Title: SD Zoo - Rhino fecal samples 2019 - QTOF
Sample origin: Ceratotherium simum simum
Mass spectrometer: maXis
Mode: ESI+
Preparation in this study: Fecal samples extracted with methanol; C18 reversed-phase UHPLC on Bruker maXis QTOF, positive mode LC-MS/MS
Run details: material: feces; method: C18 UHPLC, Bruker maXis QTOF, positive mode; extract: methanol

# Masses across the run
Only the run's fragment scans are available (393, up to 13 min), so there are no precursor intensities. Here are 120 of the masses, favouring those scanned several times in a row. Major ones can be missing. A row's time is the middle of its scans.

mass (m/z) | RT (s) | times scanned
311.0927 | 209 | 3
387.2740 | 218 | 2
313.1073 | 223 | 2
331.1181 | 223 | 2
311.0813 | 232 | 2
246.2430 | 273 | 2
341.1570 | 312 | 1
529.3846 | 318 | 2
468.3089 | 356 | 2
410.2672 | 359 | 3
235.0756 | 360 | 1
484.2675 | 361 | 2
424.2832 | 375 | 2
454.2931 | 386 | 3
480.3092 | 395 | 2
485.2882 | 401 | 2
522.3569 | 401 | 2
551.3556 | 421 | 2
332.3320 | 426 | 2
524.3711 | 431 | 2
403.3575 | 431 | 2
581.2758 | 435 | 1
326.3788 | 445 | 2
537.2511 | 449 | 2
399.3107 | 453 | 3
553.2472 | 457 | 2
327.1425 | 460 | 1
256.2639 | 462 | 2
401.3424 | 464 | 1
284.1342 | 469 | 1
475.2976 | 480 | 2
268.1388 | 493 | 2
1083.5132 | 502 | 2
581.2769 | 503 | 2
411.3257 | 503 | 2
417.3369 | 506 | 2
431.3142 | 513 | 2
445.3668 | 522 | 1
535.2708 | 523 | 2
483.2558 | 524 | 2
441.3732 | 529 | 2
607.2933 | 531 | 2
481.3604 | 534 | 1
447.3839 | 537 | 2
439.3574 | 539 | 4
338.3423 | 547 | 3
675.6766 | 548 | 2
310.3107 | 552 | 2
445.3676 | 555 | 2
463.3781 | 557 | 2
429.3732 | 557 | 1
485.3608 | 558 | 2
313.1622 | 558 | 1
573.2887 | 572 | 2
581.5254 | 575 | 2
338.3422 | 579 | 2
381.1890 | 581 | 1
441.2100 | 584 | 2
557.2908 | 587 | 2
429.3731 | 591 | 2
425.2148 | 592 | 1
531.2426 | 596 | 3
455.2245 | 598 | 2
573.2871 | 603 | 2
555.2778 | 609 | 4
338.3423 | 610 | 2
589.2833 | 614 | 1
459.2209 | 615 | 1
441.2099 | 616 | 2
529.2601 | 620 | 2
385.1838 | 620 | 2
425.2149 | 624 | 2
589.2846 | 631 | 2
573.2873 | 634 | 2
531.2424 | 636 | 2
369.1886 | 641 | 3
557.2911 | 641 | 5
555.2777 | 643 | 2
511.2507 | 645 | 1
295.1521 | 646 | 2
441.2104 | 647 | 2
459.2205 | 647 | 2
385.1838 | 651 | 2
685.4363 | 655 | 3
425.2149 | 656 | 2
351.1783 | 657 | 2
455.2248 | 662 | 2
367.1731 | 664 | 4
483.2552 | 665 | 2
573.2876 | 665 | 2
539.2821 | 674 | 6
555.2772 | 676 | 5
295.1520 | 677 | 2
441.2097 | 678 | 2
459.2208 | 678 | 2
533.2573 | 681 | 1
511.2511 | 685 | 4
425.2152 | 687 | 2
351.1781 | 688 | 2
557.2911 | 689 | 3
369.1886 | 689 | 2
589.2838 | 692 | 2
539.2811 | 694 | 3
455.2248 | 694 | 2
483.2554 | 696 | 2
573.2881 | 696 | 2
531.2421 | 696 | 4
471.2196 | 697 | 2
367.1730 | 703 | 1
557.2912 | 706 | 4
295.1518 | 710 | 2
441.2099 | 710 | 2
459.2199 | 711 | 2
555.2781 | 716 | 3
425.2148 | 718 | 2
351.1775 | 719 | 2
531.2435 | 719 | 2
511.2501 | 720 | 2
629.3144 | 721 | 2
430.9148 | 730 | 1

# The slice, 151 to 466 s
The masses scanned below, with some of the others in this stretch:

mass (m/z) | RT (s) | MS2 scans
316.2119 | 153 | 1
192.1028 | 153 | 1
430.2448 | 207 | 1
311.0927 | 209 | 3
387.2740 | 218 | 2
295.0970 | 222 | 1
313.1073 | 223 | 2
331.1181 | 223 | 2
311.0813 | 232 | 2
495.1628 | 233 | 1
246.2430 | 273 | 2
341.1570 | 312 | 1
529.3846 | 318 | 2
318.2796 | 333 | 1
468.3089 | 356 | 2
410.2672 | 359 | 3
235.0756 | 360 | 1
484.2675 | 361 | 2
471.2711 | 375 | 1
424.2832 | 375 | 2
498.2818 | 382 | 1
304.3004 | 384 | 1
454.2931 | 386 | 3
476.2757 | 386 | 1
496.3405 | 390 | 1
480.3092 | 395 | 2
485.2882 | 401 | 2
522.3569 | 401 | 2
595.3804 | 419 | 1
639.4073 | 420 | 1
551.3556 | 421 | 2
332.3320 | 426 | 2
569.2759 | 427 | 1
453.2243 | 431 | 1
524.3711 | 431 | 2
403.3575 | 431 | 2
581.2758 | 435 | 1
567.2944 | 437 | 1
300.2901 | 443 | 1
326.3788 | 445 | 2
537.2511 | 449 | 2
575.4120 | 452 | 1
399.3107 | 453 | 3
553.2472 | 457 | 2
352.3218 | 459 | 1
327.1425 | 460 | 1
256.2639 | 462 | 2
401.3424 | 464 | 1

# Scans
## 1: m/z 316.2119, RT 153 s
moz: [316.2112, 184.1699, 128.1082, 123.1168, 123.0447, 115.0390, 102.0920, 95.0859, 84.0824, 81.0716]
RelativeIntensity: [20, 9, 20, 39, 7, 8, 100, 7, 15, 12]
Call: Ion C16H30NO5+, likely [M+H]+ of C16H29NO5; structure open. Class: Fatty Acyls.
Assigned peaks:
316.2112 = precursor
184.1699 = C11H22NO+
128.1082 = C7H14NO+
123.1168 = C9H15+
115.0390 = C5H7O3+
102.0920 = C5H12NO+
95.0859 = C7H11+
Possible structures for C16H29NO5 [M+H]+ (probability):
COC(=O)CCC(=O)OCCN1C(C)(C)CC(O)CC1(C)C, p=0.11
CC1(C)CC(OC(=O)CCCC(=O)O)CC(C)(C)N1CCO (in silico), p=0.03
COC(=O)CCC(=O)OC1CC(C)(C)N(CCO)C(C)(C)C1 (in silico), p=0.03
something else, p=0.83

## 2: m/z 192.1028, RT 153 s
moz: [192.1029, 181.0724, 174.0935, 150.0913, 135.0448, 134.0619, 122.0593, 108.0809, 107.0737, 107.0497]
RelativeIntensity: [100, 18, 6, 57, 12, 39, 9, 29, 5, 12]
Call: Tentative composition C11H14NO2+. A better scan would help confirm this.
Assigned peaks:
192.1029 = precursor
150.0913 = C9H12NO+ (loss of C2H2O)
135.0448 = C8H7O2+ (loss of C3H7N)
108.0809 = C7H10N+ (loss of C4H4O2)
107.0497 = C7H7O+ (loss of C4H7NO)

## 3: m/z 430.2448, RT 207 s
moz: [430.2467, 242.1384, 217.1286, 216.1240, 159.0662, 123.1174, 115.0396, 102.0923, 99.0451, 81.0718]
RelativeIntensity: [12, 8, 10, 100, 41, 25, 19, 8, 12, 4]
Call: Likely COC(=O)CCC(=O)OCCN1C(C)(C)CC(OC(=O)CCC(=O)OC)CC1(C)C (C21H35NO8, [M+H]+). Class: Carboxylic acids and derivatives.
Assigned peaks:
430.2467 = precursor
216.1240 = C10H18NO4+
159.0662 = C7H11O4+
123.1174 = C9H15+
115.0396 = C5H7O3+
102.0923 = C5H12NO+
99.0451 = C5H7O2+
Possible structures for C21H35NO8 [M+H]+ (probability):
COC(=O)CCC(=O)OCCN1C(C)(C)CC(OC(=O)CCC(=O)OC)CC1(C)C, p=0.78
something else, p=0.22

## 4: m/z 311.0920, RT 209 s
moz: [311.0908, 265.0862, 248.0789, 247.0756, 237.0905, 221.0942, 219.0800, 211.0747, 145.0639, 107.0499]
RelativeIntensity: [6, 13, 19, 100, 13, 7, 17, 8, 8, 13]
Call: Ion formula C18H15O5+; adduct and structure open. Another ion of the same compound would help confirm this.

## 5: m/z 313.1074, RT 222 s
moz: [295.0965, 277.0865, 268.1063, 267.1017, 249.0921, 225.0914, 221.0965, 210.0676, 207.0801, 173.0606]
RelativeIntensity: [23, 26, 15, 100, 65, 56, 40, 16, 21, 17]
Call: Ion C18H17O5+, likely [M+H]+ of C18H16O5; structure open.
Assigned peaks:
277.0865 = C18H13O3+ (loss of 2 H2O)
249.0921 = C17H13O2+ (loss of CH2O2 + H2O)
225.0914 = C15H13O2+ (loss of C3H4O3)
221.0965 = C16H13O+ (loss of C2H4O4)
173.0606 = C11H9O2+

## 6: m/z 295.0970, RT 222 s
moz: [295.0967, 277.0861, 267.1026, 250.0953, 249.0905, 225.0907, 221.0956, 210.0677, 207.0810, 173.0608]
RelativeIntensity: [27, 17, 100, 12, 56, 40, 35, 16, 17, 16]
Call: Elutes with scan 5, and the two masses fit one molecule, C18H16O5, as [M+H]+ there and [M+H-H2O]+ here. The ion is then C18H15O4+.

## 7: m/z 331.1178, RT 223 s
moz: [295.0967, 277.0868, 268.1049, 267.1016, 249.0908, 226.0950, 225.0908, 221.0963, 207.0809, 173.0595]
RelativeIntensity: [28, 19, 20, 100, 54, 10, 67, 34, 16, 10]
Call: Tentative composition C18H19O6+. Another ion of the same compound would help confirm this.

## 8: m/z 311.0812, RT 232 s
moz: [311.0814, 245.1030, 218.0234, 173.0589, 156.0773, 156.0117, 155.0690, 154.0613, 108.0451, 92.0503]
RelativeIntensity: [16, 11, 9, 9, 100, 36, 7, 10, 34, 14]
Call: Likely Sulfadimethoxine, COc1cc(NS(=O)(=O)c2ccc(N)cc2)nc(OC)n1 (C12H14N4O4S, [M+H]+).
Assigned peaks:
311.0814 = precursor
218.0234 = C6H8N3O4S+ (loss of C6H7N)
156.0773 = C6H10N3O2+
156.0117 = C6H6NO2S+
154.0613 = C6H8N3O2+
108.0451 = C6H6NO+
92.0503 = C6H6N+
Possible structures for C12H14N4O4S [M+H]+ (probability):
Sulfadimethoxine, COc1cc(NS(=O)(=O)c2ccc(N)cc2)nc(OC)n1, p=0.79
sulphamoprine, COc1cc(OC)nc(NS(=O)(=O)c2ccc(N)cc2)n1, p=0.09
Sulfadoxine, COc1ncnc(NS(=O)(=O)c2ccc(N)cc2)c1OC, p=0.05
something else, p=0.07

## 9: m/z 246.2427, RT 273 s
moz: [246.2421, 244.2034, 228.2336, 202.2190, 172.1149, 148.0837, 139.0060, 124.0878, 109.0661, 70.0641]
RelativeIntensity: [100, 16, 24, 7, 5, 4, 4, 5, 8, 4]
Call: Mass differences fit H2O to 228.2336. No confident formula. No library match.

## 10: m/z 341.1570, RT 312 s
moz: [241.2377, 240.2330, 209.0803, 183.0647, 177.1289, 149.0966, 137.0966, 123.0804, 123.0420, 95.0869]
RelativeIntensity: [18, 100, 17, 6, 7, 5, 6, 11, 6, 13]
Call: Tentative composition C15H26NaO7+. The call may need more than this one scan. Some main peaks are unassigned, so the spectrum may be mixed.

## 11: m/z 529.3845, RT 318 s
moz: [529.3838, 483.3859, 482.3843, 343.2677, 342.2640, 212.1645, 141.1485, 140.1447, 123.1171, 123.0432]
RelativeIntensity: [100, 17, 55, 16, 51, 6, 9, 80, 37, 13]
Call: By mass alone: 140.1447 C9H18N+, 123.1171 C9H15+. No confident formula. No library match.

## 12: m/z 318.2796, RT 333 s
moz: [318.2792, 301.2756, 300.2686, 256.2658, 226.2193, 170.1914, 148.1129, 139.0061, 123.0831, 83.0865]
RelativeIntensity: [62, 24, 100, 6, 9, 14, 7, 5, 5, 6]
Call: By mass alone: 170.1914 C11H24N+, 148.1129 C10H14N+, 83.0865 C6H11+. No confident formula. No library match.

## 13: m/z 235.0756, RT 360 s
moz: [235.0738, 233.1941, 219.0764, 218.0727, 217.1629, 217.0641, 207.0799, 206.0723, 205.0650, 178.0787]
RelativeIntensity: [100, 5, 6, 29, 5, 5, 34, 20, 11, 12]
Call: Tentative composition C16H11O2+. The call may need more than this one scan.

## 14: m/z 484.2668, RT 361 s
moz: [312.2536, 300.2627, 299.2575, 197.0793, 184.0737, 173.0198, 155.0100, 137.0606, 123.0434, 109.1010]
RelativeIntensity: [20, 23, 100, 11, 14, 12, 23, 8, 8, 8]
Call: Tentative composition C21H43NO9P+. A better scan would help confirm this.

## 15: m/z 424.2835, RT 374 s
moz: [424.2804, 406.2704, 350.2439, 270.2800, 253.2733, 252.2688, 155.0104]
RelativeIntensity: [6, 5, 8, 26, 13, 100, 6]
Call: Ion C20H43NO6P+, likely [M+H]+ of C20H42NO6P; structure open.

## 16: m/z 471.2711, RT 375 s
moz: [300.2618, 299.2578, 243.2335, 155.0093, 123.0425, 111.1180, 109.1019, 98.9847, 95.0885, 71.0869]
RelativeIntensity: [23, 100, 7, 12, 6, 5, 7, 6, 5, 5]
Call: Tentative composition C21H44O9P+. A better scan would help confirm this.

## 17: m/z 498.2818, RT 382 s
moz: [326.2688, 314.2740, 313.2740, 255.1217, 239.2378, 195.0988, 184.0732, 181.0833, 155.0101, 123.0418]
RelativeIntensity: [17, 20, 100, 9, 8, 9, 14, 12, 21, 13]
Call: Ion formula C22H45NO9P+; adduct and structure open. A better scan would help confirm this.

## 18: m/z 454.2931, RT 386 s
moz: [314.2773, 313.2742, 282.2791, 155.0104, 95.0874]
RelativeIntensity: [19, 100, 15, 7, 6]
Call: [M+H]+ of LPE 16:0, C21H44NO7P (rule-based lipid annotation). Branching and the place of the chain on the backbone are not determined.
Assigned peaks:
155.0104 = C3H8O5P+

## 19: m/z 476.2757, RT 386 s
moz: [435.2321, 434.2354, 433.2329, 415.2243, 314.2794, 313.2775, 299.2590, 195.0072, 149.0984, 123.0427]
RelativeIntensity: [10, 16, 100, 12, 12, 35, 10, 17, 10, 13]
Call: Elutes with scan 18, and together they fit one molecule, C21H44NO7P, as [M+H]+ there and [M+Na]+ here. A weak lead: LPE 16:0, C21H44NO7P, [M+Na]+.

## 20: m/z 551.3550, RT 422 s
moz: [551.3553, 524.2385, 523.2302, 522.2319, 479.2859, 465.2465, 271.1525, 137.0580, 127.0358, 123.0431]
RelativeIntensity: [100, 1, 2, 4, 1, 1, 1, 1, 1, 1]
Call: Ion formula C29H52NaO8+; adduct and structure open. A better scan would help confirm this.

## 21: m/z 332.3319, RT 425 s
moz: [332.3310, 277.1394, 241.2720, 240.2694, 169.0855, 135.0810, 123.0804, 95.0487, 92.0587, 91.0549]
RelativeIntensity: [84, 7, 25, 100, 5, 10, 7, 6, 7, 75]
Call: Formula candidates: C23H42N+ 0.70. Assuming C23H42N+: peaks explained: 240.2694 C16H34N+, 91.0549 C7H7+. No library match.

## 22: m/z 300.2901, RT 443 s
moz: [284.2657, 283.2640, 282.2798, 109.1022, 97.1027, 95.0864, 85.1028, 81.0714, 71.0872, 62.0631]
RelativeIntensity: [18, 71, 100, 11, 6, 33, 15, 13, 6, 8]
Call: Likely Palmitoylethanolamide, CCCCCCCCCCCCCCCC(=O)NCCO or a close isomer (C18H37NO2, [M+H]+). Class: Organonitrogen compounds.
Assigned peaks:
283.2640 = C18H35O2+ (loss of NH3)
282.2798 = C18H36NO+ (loss of H2O)
109.1022 = C8H13+
95.0864 = C7H11+

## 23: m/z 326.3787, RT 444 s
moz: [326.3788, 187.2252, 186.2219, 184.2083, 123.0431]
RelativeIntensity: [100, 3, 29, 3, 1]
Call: Likely Didecyl-dimethylammonium, CCCCCCCCCC[N+](C)(C)CCCCCCCCCC or a close isomer (C22H48N, [M]+). Class: Organonitrogen compounds. A better scan would help confirm this.
Assigned peaks:
326.3788 = precursor
186.2219 = C12H28N+
Possible structures for C22H48N [M]+ (probability):
Didecyl-dimethylammonium, CCCCCCCCCC[N+](C)(C)CCCCCCCCCC, p=0.39
something else, p=0.61

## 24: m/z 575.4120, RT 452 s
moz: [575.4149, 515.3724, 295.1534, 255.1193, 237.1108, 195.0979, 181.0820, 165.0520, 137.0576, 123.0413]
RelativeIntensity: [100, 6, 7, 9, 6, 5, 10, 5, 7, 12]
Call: No confident formula. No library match.

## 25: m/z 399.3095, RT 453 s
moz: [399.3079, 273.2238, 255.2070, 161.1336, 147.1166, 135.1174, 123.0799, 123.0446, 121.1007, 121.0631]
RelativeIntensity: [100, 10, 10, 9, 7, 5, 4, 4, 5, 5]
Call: By mass alone: 161.1336 C12H17+, 135.1174 C10H15+. No confident formula. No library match.

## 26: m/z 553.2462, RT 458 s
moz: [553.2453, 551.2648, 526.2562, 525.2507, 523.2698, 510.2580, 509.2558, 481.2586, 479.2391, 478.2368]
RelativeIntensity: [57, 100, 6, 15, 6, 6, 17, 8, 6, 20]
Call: Tentative composition C32H33N4O5+. A better scan would help confirm this.

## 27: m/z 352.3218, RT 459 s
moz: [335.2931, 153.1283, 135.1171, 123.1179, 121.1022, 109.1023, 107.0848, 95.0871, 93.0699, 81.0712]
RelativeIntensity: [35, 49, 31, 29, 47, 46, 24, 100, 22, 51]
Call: Tentative composition C22H42NO2+.
Assigned peaks:
153.1283 = C10H17O+
135.1171 = C10H15+
123.1179 = C9H15+
121.1022 = C9H13+
109.1023 = C8H13+
93.0699 = C7H9+
81.0712 = C6H9+

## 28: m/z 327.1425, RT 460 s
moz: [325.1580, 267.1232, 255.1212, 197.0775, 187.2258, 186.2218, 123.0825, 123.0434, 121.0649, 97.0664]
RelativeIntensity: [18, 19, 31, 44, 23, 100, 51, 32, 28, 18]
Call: Mass differences fit C2H4O2 to 267.1232. No confident formula. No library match.

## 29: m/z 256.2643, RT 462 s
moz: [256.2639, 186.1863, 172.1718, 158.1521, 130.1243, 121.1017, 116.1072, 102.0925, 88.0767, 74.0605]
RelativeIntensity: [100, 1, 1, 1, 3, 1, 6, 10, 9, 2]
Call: Ion C16H34NO+, likely [M+H]+ of C16H33NO; structure open.
Assigned peaks:
256.2639 = precursor
186.1863 = C11H24NO+ (loss of C5H10)
130.1243 = C7H16NO+
121.1017 = C9H13+
116.1072 = C6H14NO+
102.0925 = C5H12NO+
88.0767 = C4H10NO+
74.0605 = C3H8NO+
Possible structures for C16H33NO [M+H]+ (probability):
Palmitamide, CCCCCCCCCCCCCCCC(N)=O, p=0.10
N,N-dimethyltetradecanamide, CCCCCCCCCCCCCC(=O)N(C)C, p=0.05
N-methylpentadecanamide, CCCCCCCCCCCCCCC(=O)NC, p=0.04
something else, p=0.81

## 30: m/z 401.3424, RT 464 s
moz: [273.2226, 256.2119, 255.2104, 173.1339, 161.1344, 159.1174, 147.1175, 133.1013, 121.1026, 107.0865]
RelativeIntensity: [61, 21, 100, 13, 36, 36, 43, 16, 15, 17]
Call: Ion C27H45O2+, likely [M+H]+ of C27H44O2; structure open. Class: Steroids and steroid derivatives.
Assigned peaks:
273.2226 = C19H29O+
173.1339 = C13H17+
159.1174 = C12H15+
147.1175 = C11H15+
133.1013 = C10H13+
121.1026 = C9H13+
107.0865 = C8H11+
Possible structures (probability):
C=C(C)CCC1OC2CC3C4CCC5CC(O)CCC5(C)C4CCC3(C)C2C1C as [M+H]+, p=0.28
CC(CO)CCC1OC2CC3C4CCC5CC(O)CCC5(C)C4CCC3(C)C2C1C as [M+H-H2O]+, p=0.06
CC(CO)CCC1OC2CC3C4CC=C5CCCCC5(C)C4CCC3(C)C2C1C as [M+H]+, p=0.05
Sapogenins, CC1CCC2(OC1)OC1CC3C4CCC5CCCCC5(C)C4CCC3(C)C1C2C as [M+H]+, p=0.04
something else, p=0.57

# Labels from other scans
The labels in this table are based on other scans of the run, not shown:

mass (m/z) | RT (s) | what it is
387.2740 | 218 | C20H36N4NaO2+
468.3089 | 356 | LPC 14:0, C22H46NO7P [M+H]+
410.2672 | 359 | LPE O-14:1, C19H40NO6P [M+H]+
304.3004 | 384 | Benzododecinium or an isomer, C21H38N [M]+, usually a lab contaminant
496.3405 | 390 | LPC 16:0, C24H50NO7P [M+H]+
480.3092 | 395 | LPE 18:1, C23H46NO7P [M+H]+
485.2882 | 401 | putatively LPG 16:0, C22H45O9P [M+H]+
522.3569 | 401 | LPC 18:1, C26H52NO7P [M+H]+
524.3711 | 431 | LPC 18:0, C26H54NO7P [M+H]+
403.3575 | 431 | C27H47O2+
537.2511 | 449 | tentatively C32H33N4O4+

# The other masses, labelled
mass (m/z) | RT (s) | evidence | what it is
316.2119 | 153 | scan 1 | probably C16H29NO5 [M+H]+
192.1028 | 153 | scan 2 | tentatively C11H14NO2+
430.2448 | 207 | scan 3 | likely COC(=O)CCC(=O)OCCN1C(C)(C)CC(OC(=O)CCC(=O)OC)CC1(C)C, C21H35NO8 [M+H]+, usually a lab contaminant
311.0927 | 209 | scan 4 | probably C18H15O5+
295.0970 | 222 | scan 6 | tentatively C18H15O4+
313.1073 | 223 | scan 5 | probably C18H16O5 [M+H]+
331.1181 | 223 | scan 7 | tentatively C18H19O6+
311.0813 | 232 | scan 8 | likely Sulfadimethoxine, C12H14N4O4S [M+H]+, often an added standard
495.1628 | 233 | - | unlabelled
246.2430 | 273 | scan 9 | unlabelled
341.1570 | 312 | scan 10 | tentatively C15H26NaO7+ (the spectrum may be mixed)
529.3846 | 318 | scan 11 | unlabelled
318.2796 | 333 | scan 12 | unlabelled
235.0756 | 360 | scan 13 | tentatively C16H11O2+
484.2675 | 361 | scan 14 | tentatively C21H43NO9P+
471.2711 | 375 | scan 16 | tentatively C21H44O9P+
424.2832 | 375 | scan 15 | probably C20H42NO6P [M+H]+
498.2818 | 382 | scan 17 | probably C22H45NO9P+
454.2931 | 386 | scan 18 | LPE 16:0, C21H44NO7P [M+H]+
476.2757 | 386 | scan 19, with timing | probably [M+Na]+ of the molecule that gives 454.2931 (LPE 16:0)
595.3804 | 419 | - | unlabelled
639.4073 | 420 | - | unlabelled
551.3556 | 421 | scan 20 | probably C29H52NaO8+
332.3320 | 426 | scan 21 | unlabelled
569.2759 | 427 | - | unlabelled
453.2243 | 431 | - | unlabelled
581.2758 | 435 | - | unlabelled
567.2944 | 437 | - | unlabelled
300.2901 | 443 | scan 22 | likely Palmitoylethanolamide or an isomer, C18H37NO2 [M+H]+
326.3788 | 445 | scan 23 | likely Didecyl-dimethylammonium or an isomer, C22H48N [M]+, usually a lab contaminant
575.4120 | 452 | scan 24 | unlabelled
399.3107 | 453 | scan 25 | unlabelled
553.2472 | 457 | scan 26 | tentatively C32H33N4O5+
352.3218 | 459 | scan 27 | tentatively C22H42NO2+
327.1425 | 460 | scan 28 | unlabelled
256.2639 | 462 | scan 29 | probably C16H33NO [M+H]+
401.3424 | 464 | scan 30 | probably C27H44O2 [M+H]+

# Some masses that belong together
- At 386 s, 2 masses probably come from one molecule, LPE 16:0 (C21H44NO7P): 454.2931 [M+H]+ and 476.2757 [M+Na]+.